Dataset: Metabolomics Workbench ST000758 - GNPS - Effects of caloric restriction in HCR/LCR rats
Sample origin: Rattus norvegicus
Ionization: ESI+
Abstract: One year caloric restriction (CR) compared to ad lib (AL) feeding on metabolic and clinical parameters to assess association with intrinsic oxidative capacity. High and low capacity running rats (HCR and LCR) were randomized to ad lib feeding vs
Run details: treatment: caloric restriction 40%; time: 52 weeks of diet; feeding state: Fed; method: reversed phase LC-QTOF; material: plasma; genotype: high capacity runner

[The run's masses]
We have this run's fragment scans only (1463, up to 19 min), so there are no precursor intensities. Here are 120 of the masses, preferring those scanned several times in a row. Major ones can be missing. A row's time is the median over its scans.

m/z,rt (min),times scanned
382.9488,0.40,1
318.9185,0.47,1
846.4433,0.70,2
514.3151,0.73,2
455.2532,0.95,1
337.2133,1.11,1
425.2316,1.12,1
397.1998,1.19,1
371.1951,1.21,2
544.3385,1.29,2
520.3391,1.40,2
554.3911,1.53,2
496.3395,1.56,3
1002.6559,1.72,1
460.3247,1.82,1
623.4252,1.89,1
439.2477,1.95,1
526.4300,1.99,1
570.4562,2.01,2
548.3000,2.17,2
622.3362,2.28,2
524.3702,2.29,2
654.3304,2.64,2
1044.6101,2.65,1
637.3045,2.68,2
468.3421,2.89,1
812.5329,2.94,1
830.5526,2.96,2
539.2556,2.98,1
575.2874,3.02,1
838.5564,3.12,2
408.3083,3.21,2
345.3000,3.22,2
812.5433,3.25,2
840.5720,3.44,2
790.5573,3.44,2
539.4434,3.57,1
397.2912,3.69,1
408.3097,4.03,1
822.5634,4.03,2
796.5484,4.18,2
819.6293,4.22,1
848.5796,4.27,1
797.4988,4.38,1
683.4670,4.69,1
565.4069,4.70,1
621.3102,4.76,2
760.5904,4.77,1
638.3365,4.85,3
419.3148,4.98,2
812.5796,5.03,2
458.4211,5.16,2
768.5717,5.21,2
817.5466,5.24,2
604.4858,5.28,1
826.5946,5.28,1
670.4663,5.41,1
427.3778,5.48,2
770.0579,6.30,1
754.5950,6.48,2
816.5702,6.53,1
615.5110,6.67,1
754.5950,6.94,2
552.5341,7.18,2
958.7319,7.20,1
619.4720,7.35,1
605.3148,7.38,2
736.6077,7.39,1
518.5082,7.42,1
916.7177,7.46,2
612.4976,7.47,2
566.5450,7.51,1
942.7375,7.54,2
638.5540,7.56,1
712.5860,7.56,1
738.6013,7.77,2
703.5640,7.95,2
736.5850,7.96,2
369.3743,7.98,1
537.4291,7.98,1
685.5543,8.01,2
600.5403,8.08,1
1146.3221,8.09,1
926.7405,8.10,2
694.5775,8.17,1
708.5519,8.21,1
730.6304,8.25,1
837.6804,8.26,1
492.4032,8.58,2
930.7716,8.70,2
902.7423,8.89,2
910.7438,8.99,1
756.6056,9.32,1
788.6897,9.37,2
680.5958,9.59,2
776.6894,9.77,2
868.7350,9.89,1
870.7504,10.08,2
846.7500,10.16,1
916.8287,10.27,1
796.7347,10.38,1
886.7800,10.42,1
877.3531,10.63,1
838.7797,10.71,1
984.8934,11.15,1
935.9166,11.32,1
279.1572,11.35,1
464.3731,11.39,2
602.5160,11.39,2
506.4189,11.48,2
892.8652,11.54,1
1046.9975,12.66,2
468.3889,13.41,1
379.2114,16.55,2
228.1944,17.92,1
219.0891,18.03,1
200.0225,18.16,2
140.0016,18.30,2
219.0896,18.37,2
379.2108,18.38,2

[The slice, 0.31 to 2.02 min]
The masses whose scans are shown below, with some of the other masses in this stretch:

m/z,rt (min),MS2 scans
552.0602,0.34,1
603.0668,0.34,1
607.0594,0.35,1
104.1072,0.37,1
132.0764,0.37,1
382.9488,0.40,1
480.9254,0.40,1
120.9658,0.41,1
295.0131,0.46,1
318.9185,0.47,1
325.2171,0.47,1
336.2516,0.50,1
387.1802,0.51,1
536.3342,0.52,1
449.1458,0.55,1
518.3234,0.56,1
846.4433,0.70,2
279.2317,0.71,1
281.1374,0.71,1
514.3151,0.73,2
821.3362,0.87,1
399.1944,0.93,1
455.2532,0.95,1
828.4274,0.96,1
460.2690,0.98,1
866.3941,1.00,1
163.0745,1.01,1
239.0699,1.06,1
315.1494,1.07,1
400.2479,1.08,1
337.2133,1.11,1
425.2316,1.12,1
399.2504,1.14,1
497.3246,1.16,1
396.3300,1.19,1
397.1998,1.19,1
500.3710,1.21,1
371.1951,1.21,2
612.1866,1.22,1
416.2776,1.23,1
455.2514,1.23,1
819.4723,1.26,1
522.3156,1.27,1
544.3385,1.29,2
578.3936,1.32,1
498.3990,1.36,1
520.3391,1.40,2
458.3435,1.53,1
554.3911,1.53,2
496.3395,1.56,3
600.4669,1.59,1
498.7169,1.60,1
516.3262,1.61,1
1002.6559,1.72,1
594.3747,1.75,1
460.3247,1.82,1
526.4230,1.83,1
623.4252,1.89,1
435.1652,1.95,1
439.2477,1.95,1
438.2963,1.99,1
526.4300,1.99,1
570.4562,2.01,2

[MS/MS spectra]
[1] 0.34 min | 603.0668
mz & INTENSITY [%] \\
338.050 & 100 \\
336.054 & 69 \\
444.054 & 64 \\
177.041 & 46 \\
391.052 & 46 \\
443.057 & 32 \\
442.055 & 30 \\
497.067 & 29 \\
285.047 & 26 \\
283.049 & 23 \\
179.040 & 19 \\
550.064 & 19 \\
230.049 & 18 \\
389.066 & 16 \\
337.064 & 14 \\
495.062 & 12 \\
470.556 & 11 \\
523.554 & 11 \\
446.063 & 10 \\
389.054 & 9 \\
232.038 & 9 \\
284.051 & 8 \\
Likely inorganic or metal-containing ion. A better scan would help confirm this. (p = 0.78)

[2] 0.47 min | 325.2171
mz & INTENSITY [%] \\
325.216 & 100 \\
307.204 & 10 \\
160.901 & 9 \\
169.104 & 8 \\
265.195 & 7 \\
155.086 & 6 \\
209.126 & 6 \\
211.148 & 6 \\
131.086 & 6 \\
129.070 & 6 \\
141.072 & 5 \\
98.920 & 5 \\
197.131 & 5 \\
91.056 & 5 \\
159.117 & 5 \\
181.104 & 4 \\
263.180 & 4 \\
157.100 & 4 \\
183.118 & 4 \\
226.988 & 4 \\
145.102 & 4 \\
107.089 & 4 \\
The ion is C22H29O2+. (p = 0.99).
Peak assignments: m/z 91.056 C7H7+ | m/z 129.070 C10H9+ loss of C12H20O2 | m/z 131.086 C10H11+ loss of C12H18O2 | m/z 145.102 C11H13+ loss of C11H16O2 | m/z 155.086 C12H11+ loss of C10H18O2 | m/z 157.100 C12H13+ loss of C10H16O2 | m/z 159.117 C12H15+ loss of C10H14O2 | m/z 183.118 C14H15+ loss of C8H14O2 | m/z 197.131 C15H17+ loss of C7H12O2 | m/z 211.148 C16H19+ loss of C6H10O2 | m/z 263.180 C20H23+ loss of C2H6O2 | m/z 265.195 C20H25+ loss of C2H4O2 | m/z 307.204 C22H27O+ loss of H2O | m/z 325.216 C22H29O2+ (precursor)

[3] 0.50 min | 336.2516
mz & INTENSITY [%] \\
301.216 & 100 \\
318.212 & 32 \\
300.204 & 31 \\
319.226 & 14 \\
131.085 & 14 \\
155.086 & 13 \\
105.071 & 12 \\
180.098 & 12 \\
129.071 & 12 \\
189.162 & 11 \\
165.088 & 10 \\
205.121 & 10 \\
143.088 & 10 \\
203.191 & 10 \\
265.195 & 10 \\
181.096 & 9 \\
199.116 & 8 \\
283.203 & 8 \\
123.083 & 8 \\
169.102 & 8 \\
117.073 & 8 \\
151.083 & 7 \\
The ion is C20H34NO3+. (p = 0.98).
Peak assignments: m/z 105.071 C8H9+ | m/z 129.071 C10H9+ | m/z 131.085 C10H11+ | m/z 155.086 C12H11+ | m/z 169.102 C13H13+ | m/z 205.121 C13H17O2+ loss of C7H17NO | m/z 265.195 C20H25+ | m/z 301.216 C20H29O2+ loss of H2O + NH3 | m/z 319.226 C20H31O3+ loss of NH3

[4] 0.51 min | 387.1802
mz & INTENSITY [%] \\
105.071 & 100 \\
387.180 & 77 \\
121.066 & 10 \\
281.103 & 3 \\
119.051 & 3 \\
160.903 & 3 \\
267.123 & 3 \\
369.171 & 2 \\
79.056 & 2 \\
Likely formula C22H26O6 ([M+H]+, ion C22H27O6+). (p = 0.90).
Candidates for C22H26O6 [M+H]+, with the chance of each: 51% Cc1ccc(C2OC3COC(c4ccc(C)cc4)OC3C(C(O)CO)O2)cc1 | 5% Cc1ccc(C2OCC(C3OC(c4ccc(C)cc4)OC3C(O)CO)O2)cc1 | 4% Cc1ccc(C2OCC(C(O)C(O)C3COC(c4ccc(C)cc4)O3)O2)cc1 | 40% none of these
Peak assignments: m/z 105.071 C8H9+ | m/z 121.066 C8H9O+ | m/z 387.180 C22H27O6+ (precursor)

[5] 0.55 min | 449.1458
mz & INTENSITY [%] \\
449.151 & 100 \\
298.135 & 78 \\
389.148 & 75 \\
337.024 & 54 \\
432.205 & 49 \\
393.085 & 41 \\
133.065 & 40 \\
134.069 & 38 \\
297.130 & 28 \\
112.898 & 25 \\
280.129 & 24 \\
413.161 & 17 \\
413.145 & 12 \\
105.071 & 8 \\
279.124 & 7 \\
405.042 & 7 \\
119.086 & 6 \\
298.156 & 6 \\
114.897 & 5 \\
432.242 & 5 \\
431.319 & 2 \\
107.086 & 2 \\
Neutral losses: C4H8 to 393.085. Small ions: 119.086 C9H11+, 105.071 C8H9+. Candidate ion formulas, none certain: C21H26N2O7P+, score 0.08.

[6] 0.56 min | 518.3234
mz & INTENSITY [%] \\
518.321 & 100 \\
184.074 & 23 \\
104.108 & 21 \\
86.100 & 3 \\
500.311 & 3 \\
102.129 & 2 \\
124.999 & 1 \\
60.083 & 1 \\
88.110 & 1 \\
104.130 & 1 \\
lysophosphatidylcholine; LPC 18:3; C26H48NO7P; [M+H]+.
Peak assignments: m/z 102.129 C6H16N+ | m/z 104.108 C5H14NO+ | m/z 124.999 C2H6O4P+ | m/z 500.311 C26H47NO6P+ loss of H2O | m/z 518.321 C26H49NO7P+ (precursor)

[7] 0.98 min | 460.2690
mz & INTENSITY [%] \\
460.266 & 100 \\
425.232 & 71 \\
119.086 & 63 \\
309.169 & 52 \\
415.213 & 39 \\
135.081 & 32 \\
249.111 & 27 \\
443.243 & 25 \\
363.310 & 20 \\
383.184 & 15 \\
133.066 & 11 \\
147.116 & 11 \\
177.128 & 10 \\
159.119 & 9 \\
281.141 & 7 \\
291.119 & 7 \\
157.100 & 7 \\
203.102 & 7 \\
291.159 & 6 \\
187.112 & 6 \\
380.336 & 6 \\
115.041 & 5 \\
Likely formula C26H34O6 ([M+NH4]+, ion C26H38NO6+). (p = 0.93).
Peak assignments: m/z 119.086 C9H11+ | m/z 133.066 C9H9O+ | m/z 135.081 C9H11O+ | m/z 147.116 C11H15+ | m/z 157.100 C12H13+ | m/z 177.128 C12H17O+ | m/z 187.112 C13H15O+ | m/z 249.111 C14H17O4+ | m/z 291.159 C17H23O4+ loss of C9H15NO2 | m/z 309.169 C17H25O5+ loss of C9H13NO | m/z 383.184 C23H27O5+ | m/z 415.213 C24H31O6+ loss of C2H7N | m/z 425.232 C26H33O5+ loss of H2O + NH3 | m/z 443.243 C26H35O6+ loss of NH3 | m/z 460.266 C26H38NO6+ (precursor)

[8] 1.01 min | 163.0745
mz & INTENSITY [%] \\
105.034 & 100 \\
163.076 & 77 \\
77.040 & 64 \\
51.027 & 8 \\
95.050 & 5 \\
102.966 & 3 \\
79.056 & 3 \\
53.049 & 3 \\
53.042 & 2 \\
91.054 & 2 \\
The ion is C10H11O2+. (p = 1.00).
Peak assignments: m/z 77.040 C6H5+ loss of C4H6O2 | m/z 95.050 C6H7O+ loss of C4H4O | m/z 105.034 C7H5O+ loss of C3H6O | m/z 163.076 C10H11O2+ (precursor)

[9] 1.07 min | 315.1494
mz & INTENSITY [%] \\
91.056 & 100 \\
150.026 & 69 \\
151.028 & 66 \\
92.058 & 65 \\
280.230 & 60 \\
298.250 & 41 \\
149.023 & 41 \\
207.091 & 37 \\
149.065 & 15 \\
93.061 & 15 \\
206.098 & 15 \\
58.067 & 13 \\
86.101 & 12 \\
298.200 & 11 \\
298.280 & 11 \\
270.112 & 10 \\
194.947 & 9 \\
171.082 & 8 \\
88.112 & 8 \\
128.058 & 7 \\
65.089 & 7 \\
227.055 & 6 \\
Small ions: 88.112 C5H14N+.

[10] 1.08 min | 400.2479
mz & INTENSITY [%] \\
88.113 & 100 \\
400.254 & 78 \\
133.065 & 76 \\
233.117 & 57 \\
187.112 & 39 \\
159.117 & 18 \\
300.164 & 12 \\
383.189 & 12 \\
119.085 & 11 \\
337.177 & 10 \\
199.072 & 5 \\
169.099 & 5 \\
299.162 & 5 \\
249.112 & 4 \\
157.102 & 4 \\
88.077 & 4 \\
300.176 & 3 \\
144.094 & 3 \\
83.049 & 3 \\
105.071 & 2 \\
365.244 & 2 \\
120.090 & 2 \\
Candidate ion formulas, none certain: C24H34NO4+, score 0.73. If C24H34NO4+: assigned ions: 299.162 C19H23O3+, 249.112 C14H17O4+, 233.117 C14H17O3+, 187.112 C13H15O+, 159.117 C12H15+, 133.065 C9H9O+, 119.085 C9H11+, 88.113 C5H14N+.

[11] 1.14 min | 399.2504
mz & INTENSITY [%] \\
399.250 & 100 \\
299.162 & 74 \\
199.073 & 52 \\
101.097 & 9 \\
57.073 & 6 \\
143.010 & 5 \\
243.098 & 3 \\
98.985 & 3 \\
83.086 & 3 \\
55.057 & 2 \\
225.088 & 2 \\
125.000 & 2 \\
Level 2: Tri(butoxyethyl)phosphate | C18H39O7P | [M+H]+ | CCCCOCCOP(=O)(OCCOCCCC)OCCOCCCC.
Peak assignments: m/z 83.086 C6H11+ | m/z 98.985 H4O4P+ | m/z 101.097 C6H13O+ | m/z 125.000 C2H6O4P+ | m/z 143.010 C2H8O5P+ | m/z 199.073 C6H16O5P+ | m/z 225.088 C8H18O5P+ loss of C10H22O2 | m/z 243.098 C8H20O6P+ loss of C10H20O | m/z 299.162 C12H28O6P+ loss of C6H12O | m/z 399.250 C18H40O7P+ (precursor)

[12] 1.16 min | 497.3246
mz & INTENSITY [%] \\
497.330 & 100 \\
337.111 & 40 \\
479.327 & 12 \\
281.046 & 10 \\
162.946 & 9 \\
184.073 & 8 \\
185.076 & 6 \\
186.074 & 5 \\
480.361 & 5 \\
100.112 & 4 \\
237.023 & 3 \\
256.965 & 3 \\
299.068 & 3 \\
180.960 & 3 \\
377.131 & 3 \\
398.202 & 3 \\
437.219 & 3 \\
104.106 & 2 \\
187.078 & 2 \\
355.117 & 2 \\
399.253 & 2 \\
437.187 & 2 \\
Small ions: 104.106 C5H14NO+, 100.112 C6H14N+.

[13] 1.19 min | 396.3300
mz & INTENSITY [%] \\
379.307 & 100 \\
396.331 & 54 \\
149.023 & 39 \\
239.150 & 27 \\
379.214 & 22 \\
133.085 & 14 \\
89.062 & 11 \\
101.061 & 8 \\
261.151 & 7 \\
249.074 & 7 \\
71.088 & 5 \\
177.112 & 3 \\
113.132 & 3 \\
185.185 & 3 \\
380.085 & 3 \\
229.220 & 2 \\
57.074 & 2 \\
Likely formula C20H42O6 ([M+NH4]+, ion C20H46NO6+). (p = 0.99).
Candidates for C20H42O6 [M+NH4]+, with the chance of each: 38% 2-[2-[2-[2-(2-decoxyethoxy)ethoxy]ethoxy]ethoxy]ethanol, CCCCCCCCCCOCCOCCOCCOCCOCCO | 10% CCCCCCC(C)CCOCCOCCOCCOCCOCCO | 52% none of these
Peak assignments: m/z 101.061 C5H9O2+ | m/z 133.085 C6H13O3+ | m/z 239.150 C10H23O6+ loss of C10H23N | m/z 379.307 C20H43O6+ loss of NH3 | m/z 396.331 C20H46NO6+ (precursor)

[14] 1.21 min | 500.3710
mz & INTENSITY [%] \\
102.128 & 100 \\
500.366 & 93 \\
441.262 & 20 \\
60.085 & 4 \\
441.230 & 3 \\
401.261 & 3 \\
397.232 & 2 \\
Small ions: 102.128 C6H16N+. Candidate ion formulas, none certain: C31H50NO4+, score 0.11.

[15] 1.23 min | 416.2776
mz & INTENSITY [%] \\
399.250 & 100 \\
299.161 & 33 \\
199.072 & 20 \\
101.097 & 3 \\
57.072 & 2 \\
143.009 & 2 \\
Tentative composition C18H43NO7P+. Another ion of the same compound would help confirm this. (p = 0.59).
Peak assignments: m/z 199.072 C6H16O5P+ | m/z 299.161 C12H28O6P+ loss of C6H15NO | m/z 399.250 C18H40O7P+ loss of NH3

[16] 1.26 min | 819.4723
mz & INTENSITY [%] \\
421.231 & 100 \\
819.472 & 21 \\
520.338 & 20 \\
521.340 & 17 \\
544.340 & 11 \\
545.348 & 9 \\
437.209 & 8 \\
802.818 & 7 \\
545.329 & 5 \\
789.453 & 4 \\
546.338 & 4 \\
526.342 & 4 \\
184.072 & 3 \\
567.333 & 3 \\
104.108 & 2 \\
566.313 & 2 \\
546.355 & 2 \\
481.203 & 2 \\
Tentatively Tri(butoxyethyl)phosphate, CCCCOCCOP(=O)(OCCOCCCC)OCCOCCCC (C18H39O7P, [2M+Na]+). Another ion of the same compound would help confirm this. (p = 0.70).
Peak assignments: m/z 521.340 C23H55O8P2+ | m/z 545.348 C25H54O10P+ | m/z 819.472 C36H78NaO14P2+ (precursor)

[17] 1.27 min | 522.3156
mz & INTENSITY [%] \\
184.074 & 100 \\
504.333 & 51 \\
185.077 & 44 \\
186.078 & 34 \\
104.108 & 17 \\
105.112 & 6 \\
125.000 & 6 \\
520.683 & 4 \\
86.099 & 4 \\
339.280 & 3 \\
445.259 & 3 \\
Likely formula C25H48NO8P ([M+H]+, ion C25H49NO8P+).

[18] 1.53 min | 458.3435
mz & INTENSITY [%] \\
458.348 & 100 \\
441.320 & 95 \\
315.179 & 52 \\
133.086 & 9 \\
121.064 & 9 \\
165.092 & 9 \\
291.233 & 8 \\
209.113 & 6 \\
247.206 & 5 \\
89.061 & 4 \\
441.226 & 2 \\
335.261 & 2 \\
Likely formula C25H44O6 ([M+NH4]+, ion C25H48NO6+). (p = 0.99). Likely class: Benzene and substituted derivatives.
Candidates for C25H44O6 [M+NH4]+, with the chance of each: 50% CCCCCCC(C)(C)c1ccc(OCCOCCOCCOCCOCCO)cc1 | 6% CCCCCCCCCc1ccc(OCCOCCOCCOCCOCCO)cc1 | 4% CCC(C)CCC(CC)c1ccc(OCCOCCOCCOCCOCCO)cc1 | 4% CCCCCC(C)(CC)c1ccc(OCCOCCOCCOCCOCCO)cc1 | 36% none of these
Peak assignments: m/z 121.064 C8H9O+ | m/z 165.092 C10H13O2+ | m/z 247.206 C17H27O+ | m/z 315.179 C16H27O6+ loss of C9H21N | m/z 441.320 C25H45O6+ loss of NH3 | m/z 458.348 C25H48NO6+ (precursor)

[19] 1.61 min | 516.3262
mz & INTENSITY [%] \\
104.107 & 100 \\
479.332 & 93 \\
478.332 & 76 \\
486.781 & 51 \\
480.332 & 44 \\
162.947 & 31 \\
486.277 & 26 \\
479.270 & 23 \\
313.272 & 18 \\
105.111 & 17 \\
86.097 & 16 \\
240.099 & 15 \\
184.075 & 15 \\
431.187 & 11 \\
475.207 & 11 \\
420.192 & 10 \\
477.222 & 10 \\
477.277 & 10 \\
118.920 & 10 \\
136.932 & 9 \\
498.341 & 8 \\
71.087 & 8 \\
Small ions: 104.107 C5H14NO+, 86.097 C5H12N+.

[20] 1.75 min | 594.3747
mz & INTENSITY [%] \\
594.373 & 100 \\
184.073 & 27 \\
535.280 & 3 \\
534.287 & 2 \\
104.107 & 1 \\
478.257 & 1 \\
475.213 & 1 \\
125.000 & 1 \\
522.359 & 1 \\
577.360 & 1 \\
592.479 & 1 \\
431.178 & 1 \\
The ion is C29H57NO9P+. (p = 0.99). Likely class: Glycerophospholipids.
Peak assignments: m/z 104.107 C5H14NO+ | m/z 184.073 C5H15NO4P+ | m/z 478.257 C22H41NO8P+ loss of C7H16O | m/z 594.373 C29H57NO9P+ (precursor)

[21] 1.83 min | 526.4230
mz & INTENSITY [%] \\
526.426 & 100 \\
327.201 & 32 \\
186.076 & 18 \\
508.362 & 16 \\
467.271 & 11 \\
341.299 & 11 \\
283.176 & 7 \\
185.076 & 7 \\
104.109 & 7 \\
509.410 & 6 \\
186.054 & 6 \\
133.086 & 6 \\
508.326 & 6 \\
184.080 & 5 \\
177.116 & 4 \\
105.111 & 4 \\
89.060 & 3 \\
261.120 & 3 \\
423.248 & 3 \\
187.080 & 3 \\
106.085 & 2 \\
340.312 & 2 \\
Tentative composition C34H56NO3+.

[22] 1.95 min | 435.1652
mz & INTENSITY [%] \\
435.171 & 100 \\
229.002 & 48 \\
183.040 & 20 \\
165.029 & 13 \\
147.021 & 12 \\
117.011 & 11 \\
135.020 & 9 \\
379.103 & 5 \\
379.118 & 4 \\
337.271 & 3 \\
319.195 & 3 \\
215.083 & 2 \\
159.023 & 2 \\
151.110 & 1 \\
Likely formula C19H32O7P2 ([M+H]+, ion C19H33O7P2+). (p = 0.93). Likely class: Benzene and substituted derivatives.
Candidates for C19H32O7P2 [M+H]+, with the chance of each: 20% CC(C)(C)c1ccc(OP2OCC(CO)(COP(O)O)CO2)c(C(C)(C)C)c1 (in silico) | 80% none of these
Peak assignments: m/z 135.020 C4H8O3P+ | m/z 147.021 C5H8O3P+ | m/z 215.083 C10H16O3P+ | m/z 229.002 C5H11O6P2+ | m/z 435.171 C19H33O7P2+ (precursor)

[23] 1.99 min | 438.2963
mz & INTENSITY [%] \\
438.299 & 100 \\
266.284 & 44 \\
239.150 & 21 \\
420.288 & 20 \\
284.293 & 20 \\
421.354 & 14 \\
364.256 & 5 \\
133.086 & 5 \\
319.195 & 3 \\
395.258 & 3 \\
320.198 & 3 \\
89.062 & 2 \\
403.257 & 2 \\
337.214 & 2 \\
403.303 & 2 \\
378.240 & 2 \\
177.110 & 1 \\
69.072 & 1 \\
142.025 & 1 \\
Tentative composition C21H45NO6P+. (p = 0.53).
Peak assignments: m/z 266.284 C18H36N+ loss of C3H9O6P | m/z 284.293 C18H38NO+ loss of C3H7O5P | m/z 320.198 C15H31NO4P+ loss of C6H14O2 | m/z 395.258 C19H40O6P+ loss of C2H5N | m/z 420.288 C21H43NO5P+ loss of H2O | m/z 438.299 C21H45NO6P+ (precursor)

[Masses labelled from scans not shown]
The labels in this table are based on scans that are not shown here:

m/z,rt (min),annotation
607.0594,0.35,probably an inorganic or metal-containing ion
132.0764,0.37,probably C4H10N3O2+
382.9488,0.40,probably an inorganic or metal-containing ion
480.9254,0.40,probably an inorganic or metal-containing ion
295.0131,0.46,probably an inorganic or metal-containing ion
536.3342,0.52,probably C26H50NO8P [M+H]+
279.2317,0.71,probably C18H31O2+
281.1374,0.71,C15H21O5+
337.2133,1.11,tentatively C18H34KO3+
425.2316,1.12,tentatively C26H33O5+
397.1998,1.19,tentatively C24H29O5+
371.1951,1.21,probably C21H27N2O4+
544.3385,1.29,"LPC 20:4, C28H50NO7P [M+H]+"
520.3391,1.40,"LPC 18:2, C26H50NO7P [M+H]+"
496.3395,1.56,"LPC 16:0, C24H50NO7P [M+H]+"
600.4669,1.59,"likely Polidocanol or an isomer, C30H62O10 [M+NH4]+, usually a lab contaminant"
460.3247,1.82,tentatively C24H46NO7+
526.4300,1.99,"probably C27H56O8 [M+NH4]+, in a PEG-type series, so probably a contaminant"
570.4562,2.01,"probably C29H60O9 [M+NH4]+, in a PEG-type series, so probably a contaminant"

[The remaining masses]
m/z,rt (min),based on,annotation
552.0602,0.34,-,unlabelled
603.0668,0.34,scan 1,probably an inorganic or metal-containing ion
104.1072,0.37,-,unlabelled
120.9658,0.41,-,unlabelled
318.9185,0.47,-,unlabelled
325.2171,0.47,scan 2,C22H29O2+
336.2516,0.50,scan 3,C20H34NO3+
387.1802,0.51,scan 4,probably C22H26O6 [M+H]+
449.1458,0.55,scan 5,unlabelled
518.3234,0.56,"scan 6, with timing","LPC 18:3, C26H48NO7P [M+H]+, though it may just be [M+H-H2O]+ of the molecule that gives 536.3342 (C26H50NO8P)"
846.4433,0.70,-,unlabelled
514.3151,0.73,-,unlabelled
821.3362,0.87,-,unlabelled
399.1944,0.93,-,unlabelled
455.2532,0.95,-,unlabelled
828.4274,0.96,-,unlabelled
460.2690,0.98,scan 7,probably C26H34O6 [M+NH4]+
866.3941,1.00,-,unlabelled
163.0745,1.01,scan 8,C10H11O2+
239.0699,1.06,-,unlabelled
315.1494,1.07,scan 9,unlabelled
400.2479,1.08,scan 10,unlabelled
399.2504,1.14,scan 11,"putatively Tri(butoxyethyl)phosphate, C18H39O7P [M+H]+, usually a lab contaminant"
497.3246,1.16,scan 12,unlabelled
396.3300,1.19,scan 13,probably C20H42O6 [M+NH4]+
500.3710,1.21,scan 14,unlabelled
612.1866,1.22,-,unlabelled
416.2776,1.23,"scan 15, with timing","probably [M+NH4]+ of the molecule that gives 819.4723 (tentatively Tri(butoxyethyl)phosphate), usually a lab contaminant"
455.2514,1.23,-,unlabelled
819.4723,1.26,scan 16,"tentatively Tri(butoxyethyl)phosphate, C18H39O7P [2M+Na]+, usually a lab contaminant"
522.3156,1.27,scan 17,probably C25H48NO8P [M+H]+
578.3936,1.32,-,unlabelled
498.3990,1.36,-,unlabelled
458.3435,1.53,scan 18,probably C25H44O6 [M+NH4]+
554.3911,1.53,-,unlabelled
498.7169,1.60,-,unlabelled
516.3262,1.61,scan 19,unlabelled
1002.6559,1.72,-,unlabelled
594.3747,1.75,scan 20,C29H57NO9P+
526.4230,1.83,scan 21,tentatively C34H56NO3+
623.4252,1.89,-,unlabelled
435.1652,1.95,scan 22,probably C19H32O7P2 [M+H]+
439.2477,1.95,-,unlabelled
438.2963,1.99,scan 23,tentatively C21H45NO6P+

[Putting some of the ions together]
- At 1.26 min, 2 masses probably come from one molecule, tentatively Tri(butoxyethyl)phosphate (C18H39O7P), usually a lab contaminant: 819.4723 [2M+Na]+ and 416.2776 [M+NH4]+.